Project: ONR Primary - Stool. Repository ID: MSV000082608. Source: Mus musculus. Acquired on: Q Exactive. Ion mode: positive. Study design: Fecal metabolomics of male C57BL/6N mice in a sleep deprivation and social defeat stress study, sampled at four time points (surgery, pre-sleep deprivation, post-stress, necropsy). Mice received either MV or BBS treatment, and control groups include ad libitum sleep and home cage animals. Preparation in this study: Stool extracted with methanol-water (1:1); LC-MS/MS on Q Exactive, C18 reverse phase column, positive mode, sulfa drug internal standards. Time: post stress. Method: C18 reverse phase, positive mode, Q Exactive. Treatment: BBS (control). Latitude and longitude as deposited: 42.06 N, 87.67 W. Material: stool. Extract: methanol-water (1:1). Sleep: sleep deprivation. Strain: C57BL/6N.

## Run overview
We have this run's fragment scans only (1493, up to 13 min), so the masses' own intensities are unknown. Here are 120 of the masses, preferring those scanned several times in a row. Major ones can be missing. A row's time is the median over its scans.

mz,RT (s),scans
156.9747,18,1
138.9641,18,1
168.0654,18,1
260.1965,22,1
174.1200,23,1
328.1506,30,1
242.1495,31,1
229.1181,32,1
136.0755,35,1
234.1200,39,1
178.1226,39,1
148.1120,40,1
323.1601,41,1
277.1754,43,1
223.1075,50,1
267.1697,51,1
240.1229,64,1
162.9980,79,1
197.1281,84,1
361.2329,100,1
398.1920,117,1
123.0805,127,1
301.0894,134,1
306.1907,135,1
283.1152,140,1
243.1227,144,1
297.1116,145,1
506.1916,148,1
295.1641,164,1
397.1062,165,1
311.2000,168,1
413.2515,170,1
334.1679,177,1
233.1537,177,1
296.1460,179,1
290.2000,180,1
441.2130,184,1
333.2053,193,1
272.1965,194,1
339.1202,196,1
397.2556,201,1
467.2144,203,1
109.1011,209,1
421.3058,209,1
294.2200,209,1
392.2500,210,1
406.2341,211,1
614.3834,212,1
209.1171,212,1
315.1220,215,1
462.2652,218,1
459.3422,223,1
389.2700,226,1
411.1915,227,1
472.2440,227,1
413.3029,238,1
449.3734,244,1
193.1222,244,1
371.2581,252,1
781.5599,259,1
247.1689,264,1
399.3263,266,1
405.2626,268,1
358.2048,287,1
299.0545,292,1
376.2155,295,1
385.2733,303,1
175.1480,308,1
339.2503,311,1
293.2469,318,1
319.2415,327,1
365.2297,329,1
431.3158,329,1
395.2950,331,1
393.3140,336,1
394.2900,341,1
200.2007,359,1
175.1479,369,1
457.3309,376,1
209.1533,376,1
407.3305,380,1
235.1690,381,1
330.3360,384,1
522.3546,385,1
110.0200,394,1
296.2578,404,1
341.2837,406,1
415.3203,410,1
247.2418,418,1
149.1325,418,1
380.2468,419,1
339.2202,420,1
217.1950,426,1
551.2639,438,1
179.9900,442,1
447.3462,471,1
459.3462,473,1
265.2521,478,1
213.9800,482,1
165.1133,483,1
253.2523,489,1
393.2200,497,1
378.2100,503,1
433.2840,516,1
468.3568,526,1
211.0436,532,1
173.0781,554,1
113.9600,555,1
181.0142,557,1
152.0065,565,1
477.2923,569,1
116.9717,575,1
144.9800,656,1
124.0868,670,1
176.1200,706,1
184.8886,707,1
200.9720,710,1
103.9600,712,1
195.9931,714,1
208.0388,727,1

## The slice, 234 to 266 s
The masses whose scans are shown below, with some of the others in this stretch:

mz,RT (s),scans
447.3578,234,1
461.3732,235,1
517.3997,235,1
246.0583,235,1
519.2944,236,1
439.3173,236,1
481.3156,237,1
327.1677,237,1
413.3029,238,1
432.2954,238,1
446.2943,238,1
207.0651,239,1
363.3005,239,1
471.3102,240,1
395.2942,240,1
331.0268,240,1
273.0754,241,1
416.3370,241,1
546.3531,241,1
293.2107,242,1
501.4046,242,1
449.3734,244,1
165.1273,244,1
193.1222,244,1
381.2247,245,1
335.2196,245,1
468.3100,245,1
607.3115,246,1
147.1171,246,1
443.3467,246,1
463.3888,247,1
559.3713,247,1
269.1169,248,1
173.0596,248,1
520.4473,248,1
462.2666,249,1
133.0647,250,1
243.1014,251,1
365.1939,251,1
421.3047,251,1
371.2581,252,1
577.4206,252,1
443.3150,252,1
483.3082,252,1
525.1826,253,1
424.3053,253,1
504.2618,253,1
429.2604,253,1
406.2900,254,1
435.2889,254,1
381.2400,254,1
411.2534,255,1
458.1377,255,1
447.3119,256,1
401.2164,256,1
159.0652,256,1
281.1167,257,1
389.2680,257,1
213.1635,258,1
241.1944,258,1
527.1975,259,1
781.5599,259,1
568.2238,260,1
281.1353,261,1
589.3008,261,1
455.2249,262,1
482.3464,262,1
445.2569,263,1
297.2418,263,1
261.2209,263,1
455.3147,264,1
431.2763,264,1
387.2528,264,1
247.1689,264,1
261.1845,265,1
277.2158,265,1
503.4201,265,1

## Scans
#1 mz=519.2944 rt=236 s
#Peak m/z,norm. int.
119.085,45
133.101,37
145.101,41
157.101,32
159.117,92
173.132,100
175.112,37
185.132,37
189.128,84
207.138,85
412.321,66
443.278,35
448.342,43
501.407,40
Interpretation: Fragments with one fitting formula: 173.132 C13H17+, 159.117 C12H15+, 157.101 C12H13+, 145.101 C11H13+, 133.101 C10H13+, 119.085 C9H11+.

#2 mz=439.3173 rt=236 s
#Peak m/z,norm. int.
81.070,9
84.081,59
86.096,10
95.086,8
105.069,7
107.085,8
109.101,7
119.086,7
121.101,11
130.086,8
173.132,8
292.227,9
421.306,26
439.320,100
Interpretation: Tentative formulas, best first: C24H43N2O5+, score 0.79. Top candidate: [M+H]+ of C24H42N2O5. If C24H43N2O5+: peaks explained: 421.306 C24H41N2O4+, 292.227 C18H30NO2+, 173.132 C13H17+, 130.086 C6H12NO2+, 121.101 C9H13+, 119.086 C9H11+, 109.101 C8H13+, 107.085 C8H11+, 105.069 C8H9+, 95.086 C7H11+, 86.096 C5H12N+, 84.081 C5H10N+, 81.070 C6H9+.

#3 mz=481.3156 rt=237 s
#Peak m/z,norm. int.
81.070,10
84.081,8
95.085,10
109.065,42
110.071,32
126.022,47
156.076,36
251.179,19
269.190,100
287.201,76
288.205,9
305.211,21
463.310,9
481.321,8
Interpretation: Ion C27H45O7+, likely [M+H]+ of C27H44O7; structure open.

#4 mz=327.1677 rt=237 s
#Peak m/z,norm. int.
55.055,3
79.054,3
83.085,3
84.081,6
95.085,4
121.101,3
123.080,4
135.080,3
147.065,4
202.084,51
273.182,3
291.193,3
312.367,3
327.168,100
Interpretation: Best ion formula, uncertain: C17H24N2NaO3+.
Annotated peaks: 55.055 C4H7+ | 79.054 C6H7+ | 83.085 C6H11+ | 84.081 C5H10N+ | 95.085 C7H11+ | 121.101 C9H13+ | 123.080 C8H11O+ | 135.080 C9H11O+ | 202.084 C10H13NNaO2+ | 327.168 C17H24N2NaO3+ (precursor)

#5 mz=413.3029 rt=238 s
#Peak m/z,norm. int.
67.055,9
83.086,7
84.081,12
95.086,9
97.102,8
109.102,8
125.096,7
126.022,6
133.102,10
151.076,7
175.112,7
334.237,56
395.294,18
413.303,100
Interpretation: Fragments with one fitting formula: 151.076 C9H11O2+, 133.102 C10H13+, 125.096 C8H13O+, 109.102 C8H13+, 97.102 C7H13+, 95.086 C7H11+, 84.081 C5H10N+, 67.055 C5H7+.

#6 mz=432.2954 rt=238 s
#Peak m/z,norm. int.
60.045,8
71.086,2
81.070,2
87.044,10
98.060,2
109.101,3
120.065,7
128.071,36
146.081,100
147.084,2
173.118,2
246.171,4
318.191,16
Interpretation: Best ion formula, uncertain: C22H42NO7+. This scan alone may not settle the call.
Annotated peaks: 60.045 C2H6NO+ | 87.044 C4H7O2+ | 120.065 C4H10NO3+ | 128.071 C6H10NO2+ | 146.081 C6H12NO3+ | 318.191 C15H28NO6+

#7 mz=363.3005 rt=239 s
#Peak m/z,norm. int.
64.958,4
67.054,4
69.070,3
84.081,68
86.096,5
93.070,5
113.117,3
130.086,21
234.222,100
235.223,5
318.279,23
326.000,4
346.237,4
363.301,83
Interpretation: Losses from the precursor: CH3NO to 318.279. Tentative formulas, best first: C22H39N2O2+, score 0.89. Top candidate: [M+H]+ of C22H38N2O2. If C22H39N2O2+: fragment formulas: 318.279 C21H36NO+, 234.222 C16H28N+, 130.086 C6H12NO2+, 93.070 C7H9+, 86.096 C5H12N+, 84.081 C5H10N+, 67.054 C5H7+.

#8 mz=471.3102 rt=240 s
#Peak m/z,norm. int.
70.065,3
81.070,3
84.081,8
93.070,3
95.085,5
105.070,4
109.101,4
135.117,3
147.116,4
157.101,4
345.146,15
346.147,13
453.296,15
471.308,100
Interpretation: Fragments with one fitting formula: 157.101 C12H13+, 147.116 C11H15+, 135.117 C10H15+, 109.101 C8H13+, 105.070 C8H9+, 95.085 C7H11+, 93.070 C7H9+, 84.081 C5H10N+, 81.070 C6H9+, 70.065 C4H8N+.

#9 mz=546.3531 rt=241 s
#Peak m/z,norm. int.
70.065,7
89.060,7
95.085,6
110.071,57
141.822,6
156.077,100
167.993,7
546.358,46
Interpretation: Composition C30H48N3O6+; not identified further. Class: Steroids and steroid derivatives.
Annotated peaks: 70.065 C4H8N+ | 95.085 C7H11+ | 110.071 C5H8N3+ | 156.077 C6H10N3O2+ | 546.358 C30H48N3O6+ (precursor)

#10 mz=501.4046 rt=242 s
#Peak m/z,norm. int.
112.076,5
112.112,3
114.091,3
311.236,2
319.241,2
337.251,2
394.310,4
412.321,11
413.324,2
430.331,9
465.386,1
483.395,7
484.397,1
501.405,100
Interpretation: Composition C31H53N2O3+; not identified further.
Annotated peaks: 112.076 C6H10NO+ | 112.112 C7H14N+ | 114.091 C6H12NO+ | 311.236 C22H31O+ | 412.321 C27H42NO2+ (C4H11NO lost) | 430.331 C27H44NO3+ (C4H9N lost) | 483.395 C31H51N2O2+ (H2O lost) | 501.405 C31H53N2O3+ (precursor)

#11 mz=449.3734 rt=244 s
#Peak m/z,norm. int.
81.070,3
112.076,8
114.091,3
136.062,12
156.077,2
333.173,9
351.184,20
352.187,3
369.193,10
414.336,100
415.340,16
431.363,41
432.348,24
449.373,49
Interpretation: Ion C27H49N2O3+, likely [M+H]+ of C27H48N2O3; structure open.
Annotated peaks: 112.076 C6H10NO+ | 414.336 C27H44NO2+ (H2O + NH3 lost) | 431.363 C27H47N2O2+ (H2O lost) | 432.348 C27H46NO3+ (NH3 lost) | 449.373 C27H49N2O3+ (precursor)
Structure candidates for C27H48N2O3 [M+H]+, most likely first: 0.11 CC(CCC(=O)NCCCN)C1CCC2C3CC(O)C4CC(O)CCC4(C)C3CCC12C (in silico) | 0.09 CC(CCC(=O)NCCCN)C1CCC2C3CCC4CC(O)CCC4(C)C3CC(O)C12C (in silico) | 0.80 not listed

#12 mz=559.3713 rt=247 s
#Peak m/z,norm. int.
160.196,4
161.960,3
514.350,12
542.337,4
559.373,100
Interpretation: [M+Na]+ of C30H52N2O6; probably Lys-CA, CC(CCC(=O)NC(CCCCN)C(=O)O)C1CCC2C3C(O)CC4CC(O)CCC4(C)C3CC(O)C12C or a near isomer.
Annotated peaks: 514.350 C29H49NNaO5+ (CH3NO lost) | 559.373 C30H52N2NaO6+ (precursor)
Structure candidates for C30H52N2O6 [M+Na]+, most likely first: 0.43 Lys-CA, CC(CCC(=O)NC(CCCCN)C(=O)O)C1CCC2C3C(O)CC4CC(O)CCC4(C)C3CC(O)C12C | 0.03 CC12CCC(O)CC1CC(O)C1C2CCC2(C)C(C(CO)CCC(=O)NC(CCCCN)C(=O)O)CCC12 (in silico) | 0.03 CC(CCCC(=O)NC(CCCN)C(=O)O)C1CCC2C3C(O)CC4CC(O)CCC4(C)C3CC(O)C12C (in silico) | 0.51 not listed

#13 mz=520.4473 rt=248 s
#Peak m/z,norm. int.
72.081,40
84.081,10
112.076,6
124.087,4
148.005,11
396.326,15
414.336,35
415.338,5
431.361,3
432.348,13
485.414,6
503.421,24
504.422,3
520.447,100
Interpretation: Ion C31H58N3O3+, likely [M+H]+ of C31H57N3O3; structure open.
Annotated peaks: 72.081 C4H10N+ | 84.081 C5H10N+ | 112.076 C6H10NO+ | 124.087 C6H10N3+ | 432.348 C27H46NO3+ (C4H12N2 lost) | 503.421 C31H55N2O3+ (NH3 lost) | 520.447 C31H58N3O3+ (precursor)
Structure candidates for C31H57N3O3 [M+H]+, most likely first: 0.07 CC(CCC(=O)NCCCNCCCCN)C1CCC2C3CC(O)C4CC(O)CCC4(C)C3CCC12C (in silico) | 0.05 CC(CCC(=O)NCCCCNCCCN)C1CCC2C3CCC4CC(O)CCC4(C)C3CC(O)C12C (in silico) | 0.88 not listed

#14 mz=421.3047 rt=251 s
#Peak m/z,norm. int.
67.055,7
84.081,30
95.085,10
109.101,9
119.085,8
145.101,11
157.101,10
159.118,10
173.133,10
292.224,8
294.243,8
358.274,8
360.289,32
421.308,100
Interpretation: Best ion formula, uncertain: C24H41N2O4+.
Annotated peaks: 67.055 C5H7+ | 84.081 C5H10N+ | 95.085 C7H11+ | 109.101 C8H13+ | 119.085 C9H11+ | 145.101 C11H13+ | 157.101 C12H13+ | 159.118 C12H15+ | 173.133 C13H17+ | 294.243 C18H32NO2+ | 358.274 C23H36NO2+ (CH5NO2 lost) | 360.289 C23H38NO2+ (CH3NO2 lost) | 421.308 C24H41N2O4+ (precursor)

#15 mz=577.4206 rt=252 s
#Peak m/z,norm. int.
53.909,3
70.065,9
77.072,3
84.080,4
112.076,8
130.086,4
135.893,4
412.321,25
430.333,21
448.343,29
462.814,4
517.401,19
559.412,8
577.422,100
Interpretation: Best ion formula, uncertain: C33H57N2O6+.
Annotated peaks: 70.065 C4H8N+ | 84.080 C5H10N+ | 112.076 C6H10NO+ | 130.086 C6H12NO2+ | 412.321 C27H42NO2+ | 430.333 C27H44NO3+ | 448.343 C27H46NO4+ | 517.401 C31H53N2O4+ (C2H4O2 lost) | 559.412 C33H55N2O5+ (H2O lost) | 577.422 C33H57N2O6+ (precursor)

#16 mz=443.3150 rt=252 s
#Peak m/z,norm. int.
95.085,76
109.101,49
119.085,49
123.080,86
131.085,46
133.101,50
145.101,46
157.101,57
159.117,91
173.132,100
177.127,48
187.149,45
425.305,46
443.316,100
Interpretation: Losses from the precursor: H2O to 425.305. Fragments with one fitting formula: 173.132 C13H17+, 159.117 C12H15+, 157.101 C12H13+, 145.101 C11H13+, 133.101 C10H13+, 131.085 C10H11+, 123.080 C8H11O+, 119.085 C9H11+, 109.101 C8H13+, 95.085 C7H11+.

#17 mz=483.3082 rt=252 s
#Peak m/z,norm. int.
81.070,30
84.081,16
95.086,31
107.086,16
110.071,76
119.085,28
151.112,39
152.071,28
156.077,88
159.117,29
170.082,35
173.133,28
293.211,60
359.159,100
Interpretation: Fragments with one fitting formula: 173.133 C13H17+, 170.082 C8H12NO3+, 159.117 C12H15+, 156.077 C6H10N3O2+, 152.071 C8H10NO2+, 151.112 C10H15O+, 119.085 C9H11+, 110.071 C5H8N3+, 107.086 C8H11+, 95.086 C7H11+, 84.081 C5H10N+, 81.070 C6H9+.

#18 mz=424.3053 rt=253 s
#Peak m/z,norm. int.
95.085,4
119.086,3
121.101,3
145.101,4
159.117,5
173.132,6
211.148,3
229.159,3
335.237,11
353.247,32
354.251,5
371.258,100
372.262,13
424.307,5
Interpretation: [M+NH4]+ of C24H38O5; probably 3-Dehydrocholic acid, CC(CCC(=O)O)C1CCC2C3C(O)CC4CC(=O)CCC4(C)C3CC(O)C12C or a near isomer. Class: Steroids and steroid derivatives.
Annotated peaks: 159.117 C12H15+ | 173.132 C13H17+ | 335.237 C24H31O+ | 353.247 C24H33O2+ | 371.258 C24H35O3+ (2 H2O + NH3 lost) | 424.307 C24H42NO5+ (precursor)
Structure candidates for C24H38O5 [M+NH4]+, most likely first: 0.39 3-Dehydrocholic acid, CC(CCC(=O)O)C1CCC2C3C(O)CC4CC(=O)CCC4(C)C3CC(O)C12C | 0.61 not listed

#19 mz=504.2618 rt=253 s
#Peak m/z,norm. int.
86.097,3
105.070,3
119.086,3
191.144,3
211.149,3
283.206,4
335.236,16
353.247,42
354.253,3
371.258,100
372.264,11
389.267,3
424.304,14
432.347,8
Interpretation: Ion C24H42NO8S+, likely [M+NH4]+ of C24H38O8S; structure open.

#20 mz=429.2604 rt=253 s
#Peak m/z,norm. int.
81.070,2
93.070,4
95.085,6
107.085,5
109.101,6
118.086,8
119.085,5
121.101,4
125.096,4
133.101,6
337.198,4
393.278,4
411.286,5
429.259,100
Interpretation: Elutes with scan 18, and the two masses fit one molecule, C24H38O5, as [M+NH4]+ there and [M+Na]+ here. So this ion is probably C24H38NaO5+.
Annotated peaks: 81.070 C6H9+ | 93.070 C7H9+ | 95.085 C7H11+ | 107.085 C8H11+ | 109.101 C8H13+ | 119.085 C9H11+ | 121.101 C9H13+ | 125.096 C8H13O+ | 133.101 C10H13+ | 337.198 C17H30NaO5+ (C7H8 lost) | 429.259 C24H38NaO5+ (precursor)

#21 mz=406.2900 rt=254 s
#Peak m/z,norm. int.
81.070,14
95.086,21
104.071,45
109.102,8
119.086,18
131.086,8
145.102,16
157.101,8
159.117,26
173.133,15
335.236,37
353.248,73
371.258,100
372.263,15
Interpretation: Fragments with one fitting formula: 159.117 C12H15+, 157.101 C12H13+, 145.102 C11H13+, 131.086 C10H11+, 119.086 C9H11+, 109.102 C8H13+, 104.071 C4H10NO2+, 95.086 C7H11+, 81.070 C6H9+.

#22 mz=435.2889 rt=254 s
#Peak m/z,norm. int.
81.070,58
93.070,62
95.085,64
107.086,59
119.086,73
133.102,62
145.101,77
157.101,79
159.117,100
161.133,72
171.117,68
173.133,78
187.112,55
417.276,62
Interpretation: Fragments with one fitting formula: 173.133 C13H17+, 171.117 C13H15+, 161.133 C12H17+, 159.117 C12H15+, 157.101 C12H13+, 145.101 C11H13+, 133.102 C10H13+, 119.086 C9H11+, 107.086 C8H11+, 95.085 C7H11+, 93.070 C7H9+, 81.070 C6H9+.

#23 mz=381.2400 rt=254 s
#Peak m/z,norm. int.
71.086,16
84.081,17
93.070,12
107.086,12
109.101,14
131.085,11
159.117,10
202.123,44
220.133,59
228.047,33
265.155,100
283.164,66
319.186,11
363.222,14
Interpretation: Fragments with one fitting formula: 159.117 C12H15+, 131.085 C10H11+, 109.101 C8H13+, 107.086 C8H11+, 93.070 C7H9+, 84.081 C5H10N+, 71.086 C5H11+.

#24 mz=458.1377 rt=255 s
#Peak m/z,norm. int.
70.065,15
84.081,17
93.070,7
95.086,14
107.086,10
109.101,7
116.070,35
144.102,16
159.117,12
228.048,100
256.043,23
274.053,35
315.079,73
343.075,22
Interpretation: Tentative formulas, best first: C22H24N3O6S+, score 0.70. Top candidate: [M+H]+ of C22H23N3O6S. If C22H24N3O6S+: fragments: 343.075 C17H15N2O4S+, 315.079 C16H15N2O3S+, 274.053 C14H12NO3S+, 256.043 C14H10NO2S+, 228.048 C13H10NOS+, 159.117 C12H15+, 144.102 C7H14NO2+, 116.070 C5H10NO2+, 109.101 C8H13+, 107.086 C8H11+, 95.086 C7H11+, 93.070 C7H9+, 84.081 C5H10N+, 70.065 C4H8N+.

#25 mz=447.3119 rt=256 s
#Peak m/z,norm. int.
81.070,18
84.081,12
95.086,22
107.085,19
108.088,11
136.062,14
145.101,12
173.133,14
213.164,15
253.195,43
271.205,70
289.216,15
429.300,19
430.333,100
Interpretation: Fragments with one fitting formula: 173.133 C13H17+, 145.101 C11H13+, 136.062 C5H6N5+, 107.085 C8H11+, 95.086 C7H11+, 84.081 C5H10N+, 81.070 C6H9+.

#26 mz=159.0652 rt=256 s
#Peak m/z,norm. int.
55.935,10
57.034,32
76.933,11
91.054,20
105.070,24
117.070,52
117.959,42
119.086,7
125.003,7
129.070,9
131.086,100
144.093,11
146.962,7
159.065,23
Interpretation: Best ion formula, uncertain: C7H11O4+. This scan alone may not settle the call.

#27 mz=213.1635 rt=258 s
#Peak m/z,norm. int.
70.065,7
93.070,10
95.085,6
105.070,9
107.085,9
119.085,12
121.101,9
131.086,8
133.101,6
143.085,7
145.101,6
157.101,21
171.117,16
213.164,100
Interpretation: Losses from the precursor: C3H6 to 171.117, C4H8 to 157.101, C5H8 to 145.101. Fragments with one fitting formula: 171.117 C13H15+, 157.101 C12H13+, 145.101 C11H13+, 143.085 C11H11+, 133.101 C10H13+, 131.086 C10H11+, 121.101 C9H13+, 119.085 C9H11+, 107.085 C8H11+, 105.070 C8H9+, 95.085 C7H11+, 93.070 C7H9+.

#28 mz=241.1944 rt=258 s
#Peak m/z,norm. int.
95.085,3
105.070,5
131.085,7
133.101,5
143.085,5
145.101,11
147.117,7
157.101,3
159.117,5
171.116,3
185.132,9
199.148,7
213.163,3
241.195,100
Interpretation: Ion C18H25+, likely [M+H-2H2O]+ of C18H28O2; structure open.
Annotated peaks: 95.085 C7H11+ | 105.070 C8H9+ | 131.085 C10H11+ | 133.101 C10H13+ | 143.085 C11H11+ (C7H14 lost) | 145.101 C11H13+ (C7H12 lost) | 147.117 C11H15+ (C7H10 lost) | 157.101 C12H13+ (C6H12 lost) | 159.117 C12H15+ (C6H10 lost) | 171.116 C13H15+ (C5H10 lost) | 185.132 C14H17+ (C4H8 lost) | 199.148 C15H19+ (C3H6 lost) | 213.163 C16H21+ (C2H4 lost) | 241.195 C18H25+ (precursor)
Structure candidates, most likely first: 0.26 19 norandrosterone, CC12CCC3C4CCC(O)CC4CCC3C1CCC2=O as [M+H-2H2O]+ | 0.08 CC1=C2CCC3C4=C(CCC3C2CC1)CC(O)CC4 as [M+H-H2O]+ | 0.03 CC12CCC3C4=C(CCCC4)CCC3C1CCC2=O as [M+H-H2O]+ | 0.63 not listed

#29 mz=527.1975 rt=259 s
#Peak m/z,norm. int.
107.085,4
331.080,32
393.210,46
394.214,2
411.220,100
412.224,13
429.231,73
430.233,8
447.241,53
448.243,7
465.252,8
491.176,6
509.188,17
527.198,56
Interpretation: Losses from the precursor: H2O to 509.188, SO3 to 447.241.

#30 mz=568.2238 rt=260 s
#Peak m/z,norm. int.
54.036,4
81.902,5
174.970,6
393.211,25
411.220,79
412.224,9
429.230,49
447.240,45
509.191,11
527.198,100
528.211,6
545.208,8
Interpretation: Tentative formulas, best first: C31H35N3NaO4S+, score 0.12.

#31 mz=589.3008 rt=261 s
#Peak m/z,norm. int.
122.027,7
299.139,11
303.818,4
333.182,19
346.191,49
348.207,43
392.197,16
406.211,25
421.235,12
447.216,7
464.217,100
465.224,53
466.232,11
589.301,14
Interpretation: Ion C33H41N4O6+, likely [M+H]+ of C33H40N4O6; structure open.
Annotated peaks: 299.139 C17H19N2O3+ | 333.182 C21H23N3O+• | 346.191 C22H24N3O+ | 348.207 C22H26N3O+ | 392.197 C23H26N3O3+ | 406.211 C24H28N3O3+ | 421.235 C25H31N3O3+• | 447.216 C28H31O5+ | 464.217 C26H30N3O5+ | 465.224 C26H31N3O5+• | 466.232 C26H32N3O5+ | 589.301 C33H41N4O6+ (precursor)
Structure candidates for C33H40N4O6 [M+H]+, most likely first: 0.10 CC=C1C(=CC2=NC(=Cc3[nH]c(CC4NC(=O)C(CC)=C4C)c(C)c3CCC(=O)O)C(CCC(=O)O)=C2C)NC(=O)C1C (in silico) | 0.90 not listed

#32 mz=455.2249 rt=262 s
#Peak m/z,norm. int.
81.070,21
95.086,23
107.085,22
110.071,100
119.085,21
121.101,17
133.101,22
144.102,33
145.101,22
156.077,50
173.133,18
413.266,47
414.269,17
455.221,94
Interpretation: Fragments with one fitting formula: 173.133 C13H17+, 156.077 C6H10N3O2+, 145.101 C11H13+, 144.102 C7H14NO2+, 133.101 C10H13+, 121.101 C9H13+, 119.085 C9H11+, 110.071 C5H8N3+, 107.085 C8H11+, 95.086 C7H11+, 81.070 C6H9+.

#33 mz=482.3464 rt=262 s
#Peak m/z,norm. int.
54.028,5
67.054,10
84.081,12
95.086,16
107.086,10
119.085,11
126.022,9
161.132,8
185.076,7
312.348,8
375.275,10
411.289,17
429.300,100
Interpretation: Ion C27H48NO6+, likely [M+NH4]+ of C27H44O6; structure open. This scan alone may not settle the call.
Annotated peaks: 67.054 C5H7+ | 95.086 C7H11+ | 107.086 C8H11+ | 119.085 C9H11+ | 161.132 C12H17+ | 375.275 C20H39O6+ | 411.289 C27H39O3+ | 429.300 C27H41O4+ (2 H2O + NH3 lost)

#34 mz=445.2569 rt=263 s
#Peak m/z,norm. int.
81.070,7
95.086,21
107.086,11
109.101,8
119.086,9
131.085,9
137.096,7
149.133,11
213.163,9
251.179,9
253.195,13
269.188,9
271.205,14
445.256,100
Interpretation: Best ion formula, uncertain: C24H38NaO6+. This scan alone may not settle the call.
Annotated peaks: 81.070 C6H9+ | 95.086 C7H11+ | 107.086 C8H11+ | 109.101 C8H13+ | 119.086 C9H11+ | 131.085 C10H11+ | 137.096 C9H13O+ | 149.133 C11H17+ | 213.163 C16H21+ | 253.195 C19H25+ | 269.188 C17H26NaO+ | 271.205 C19H27O+ | 445.256 C24H38NaO6+ (precursor)

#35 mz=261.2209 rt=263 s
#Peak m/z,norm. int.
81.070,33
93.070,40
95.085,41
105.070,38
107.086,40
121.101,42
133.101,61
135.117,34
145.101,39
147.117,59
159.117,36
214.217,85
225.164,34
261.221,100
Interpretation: Composition C18H29O+; not identified further.
Annotated peaks: 81.070 C6H9+ | 93.070 C7H9+ | 95.085 C7H11+ | 105.070 C8H9+ | 107.086 C8H11+ | 121.101 C9H13+ | 133.101 C10H13+ | 135.117 C10H15+ | 145.101 C11H13+ | 147.117 C11H15+ | 159.117 C12H15+ | 261.221 C18H29O+ (precursor)

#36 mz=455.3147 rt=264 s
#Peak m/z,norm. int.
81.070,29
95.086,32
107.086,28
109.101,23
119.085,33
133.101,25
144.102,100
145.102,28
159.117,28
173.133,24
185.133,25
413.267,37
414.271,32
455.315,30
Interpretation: Losses from the precursor: C3H6 to 413.267. Fragments with one fitting formula: 173.133 C13H17+, 159.117 C12H15+, 145.102 C11H13+, 144.102 C7H14NO2+, 133.101 C10H13+, 119.085 C9H11+, 109.101 C8H13+, 107.086 C8H11+, 95.086 C7H11+, 81.070 C6H9+.

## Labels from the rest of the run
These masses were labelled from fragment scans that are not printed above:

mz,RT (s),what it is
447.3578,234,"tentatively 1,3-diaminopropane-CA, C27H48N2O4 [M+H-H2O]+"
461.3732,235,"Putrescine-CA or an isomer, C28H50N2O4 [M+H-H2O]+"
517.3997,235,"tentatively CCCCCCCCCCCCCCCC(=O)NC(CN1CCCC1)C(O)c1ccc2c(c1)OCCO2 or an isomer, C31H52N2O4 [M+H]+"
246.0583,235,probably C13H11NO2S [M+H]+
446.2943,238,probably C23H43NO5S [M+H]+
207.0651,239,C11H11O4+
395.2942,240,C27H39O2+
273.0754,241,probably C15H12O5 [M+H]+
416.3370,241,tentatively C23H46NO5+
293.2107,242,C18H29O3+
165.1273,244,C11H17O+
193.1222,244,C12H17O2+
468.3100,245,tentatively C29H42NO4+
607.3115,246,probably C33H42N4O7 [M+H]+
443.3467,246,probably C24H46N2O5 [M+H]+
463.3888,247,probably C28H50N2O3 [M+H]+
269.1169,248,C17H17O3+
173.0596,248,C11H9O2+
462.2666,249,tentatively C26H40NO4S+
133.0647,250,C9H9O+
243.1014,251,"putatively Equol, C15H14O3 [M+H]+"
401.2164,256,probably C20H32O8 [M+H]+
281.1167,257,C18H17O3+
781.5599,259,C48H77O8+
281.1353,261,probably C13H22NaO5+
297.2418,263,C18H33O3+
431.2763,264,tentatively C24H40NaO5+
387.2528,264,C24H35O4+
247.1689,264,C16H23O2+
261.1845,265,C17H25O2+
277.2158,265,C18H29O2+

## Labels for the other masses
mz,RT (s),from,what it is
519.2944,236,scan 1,unknown
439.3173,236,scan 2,unknown
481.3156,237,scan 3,probably C27H44O7 [M+H]+
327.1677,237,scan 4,tentatively C17H24N2NaO3+
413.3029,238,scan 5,unknown
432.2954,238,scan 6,tentatively C22H42NO7+
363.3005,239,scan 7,unknown
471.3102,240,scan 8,unknown
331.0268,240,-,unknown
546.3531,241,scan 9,C30H48N3O6+
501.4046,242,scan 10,C31H53N2O3+
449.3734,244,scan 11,probably C27H48N2O3 [M+H]+
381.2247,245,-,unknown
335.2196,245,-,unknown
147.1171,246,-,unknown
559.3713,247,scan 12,"likely Lys-CA or an isomer, C30H52N2O6 [M+Na]+"
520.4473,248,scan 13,probably C31H57N3O3 [M+H]+
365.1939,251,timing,probably [M+H-2H2O]+ of the molecule that gives 401.2164 (C20H32O8)
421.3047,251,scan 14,tentatively C24H41N2O4+
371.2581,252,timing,probably [M+H-2H2O]+ of the molecule that gives 424.3053 (likely 3-Dehydrocholic acid or an isomer)
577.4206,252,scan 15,tentatively C33H57N2O6+
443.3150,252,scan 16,unknown
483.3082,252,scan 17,unknown
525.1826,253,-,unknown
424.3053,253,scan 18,"likely 3-Dehydrocholic acid or an isomer, C24H38O5 [M+NH4]+"
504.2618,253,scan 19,probably C24H38O8S [M+NH4]+
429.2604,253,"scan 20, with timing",probably [M+Na]+ of the molecule that gives 424.3053 (likely 3-Dehydrocholic acid or an isomer)
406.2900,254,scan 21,unknown
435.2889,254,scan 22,unknown
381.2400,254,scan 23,unknown
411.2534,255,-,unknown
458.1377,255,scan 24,unknown
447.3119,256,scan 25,unknown
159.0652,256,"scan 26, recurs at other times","tentatively C7H11O4+ (perhaps background, or a peak's tail)"
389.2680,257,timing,probably [M+H-H2O]+ of the molecule that gives 424.3053 (likely 3-Dehydrocholic acid or an isomer)
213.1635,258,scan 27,unknown
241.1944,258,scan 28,probably C18H28O2 [M+H-2H2O]+
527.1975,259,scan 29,unknown
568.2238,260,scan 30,unknown
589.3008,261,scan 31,probably C33H40N4O6 [M+H]+
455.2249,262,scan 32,unknown
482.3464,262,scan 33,probably C27H44O6 [M+NH4]+
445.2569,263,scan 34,tentatively C24H38NaO6+
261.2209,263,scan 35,C18H29O+
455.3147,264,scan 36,unknown
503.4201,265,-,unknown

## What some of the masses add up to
- At 253 s, 4 masses probably come from one molecule, likely 3-Dehydrocholic acid or an isomer (C24H38O5): 424.3053 [M+NH4]+, 429.2604 [M+Na]+, 389.2680 [M+H-H2O]+ and 371.2581 [M+H-2H2O]+.
- At 256 s, 2 masses probably come from one molecule, C20H32O8: 401.2164 [M+H]+ and 365.1939 [M+H-2H2O]+.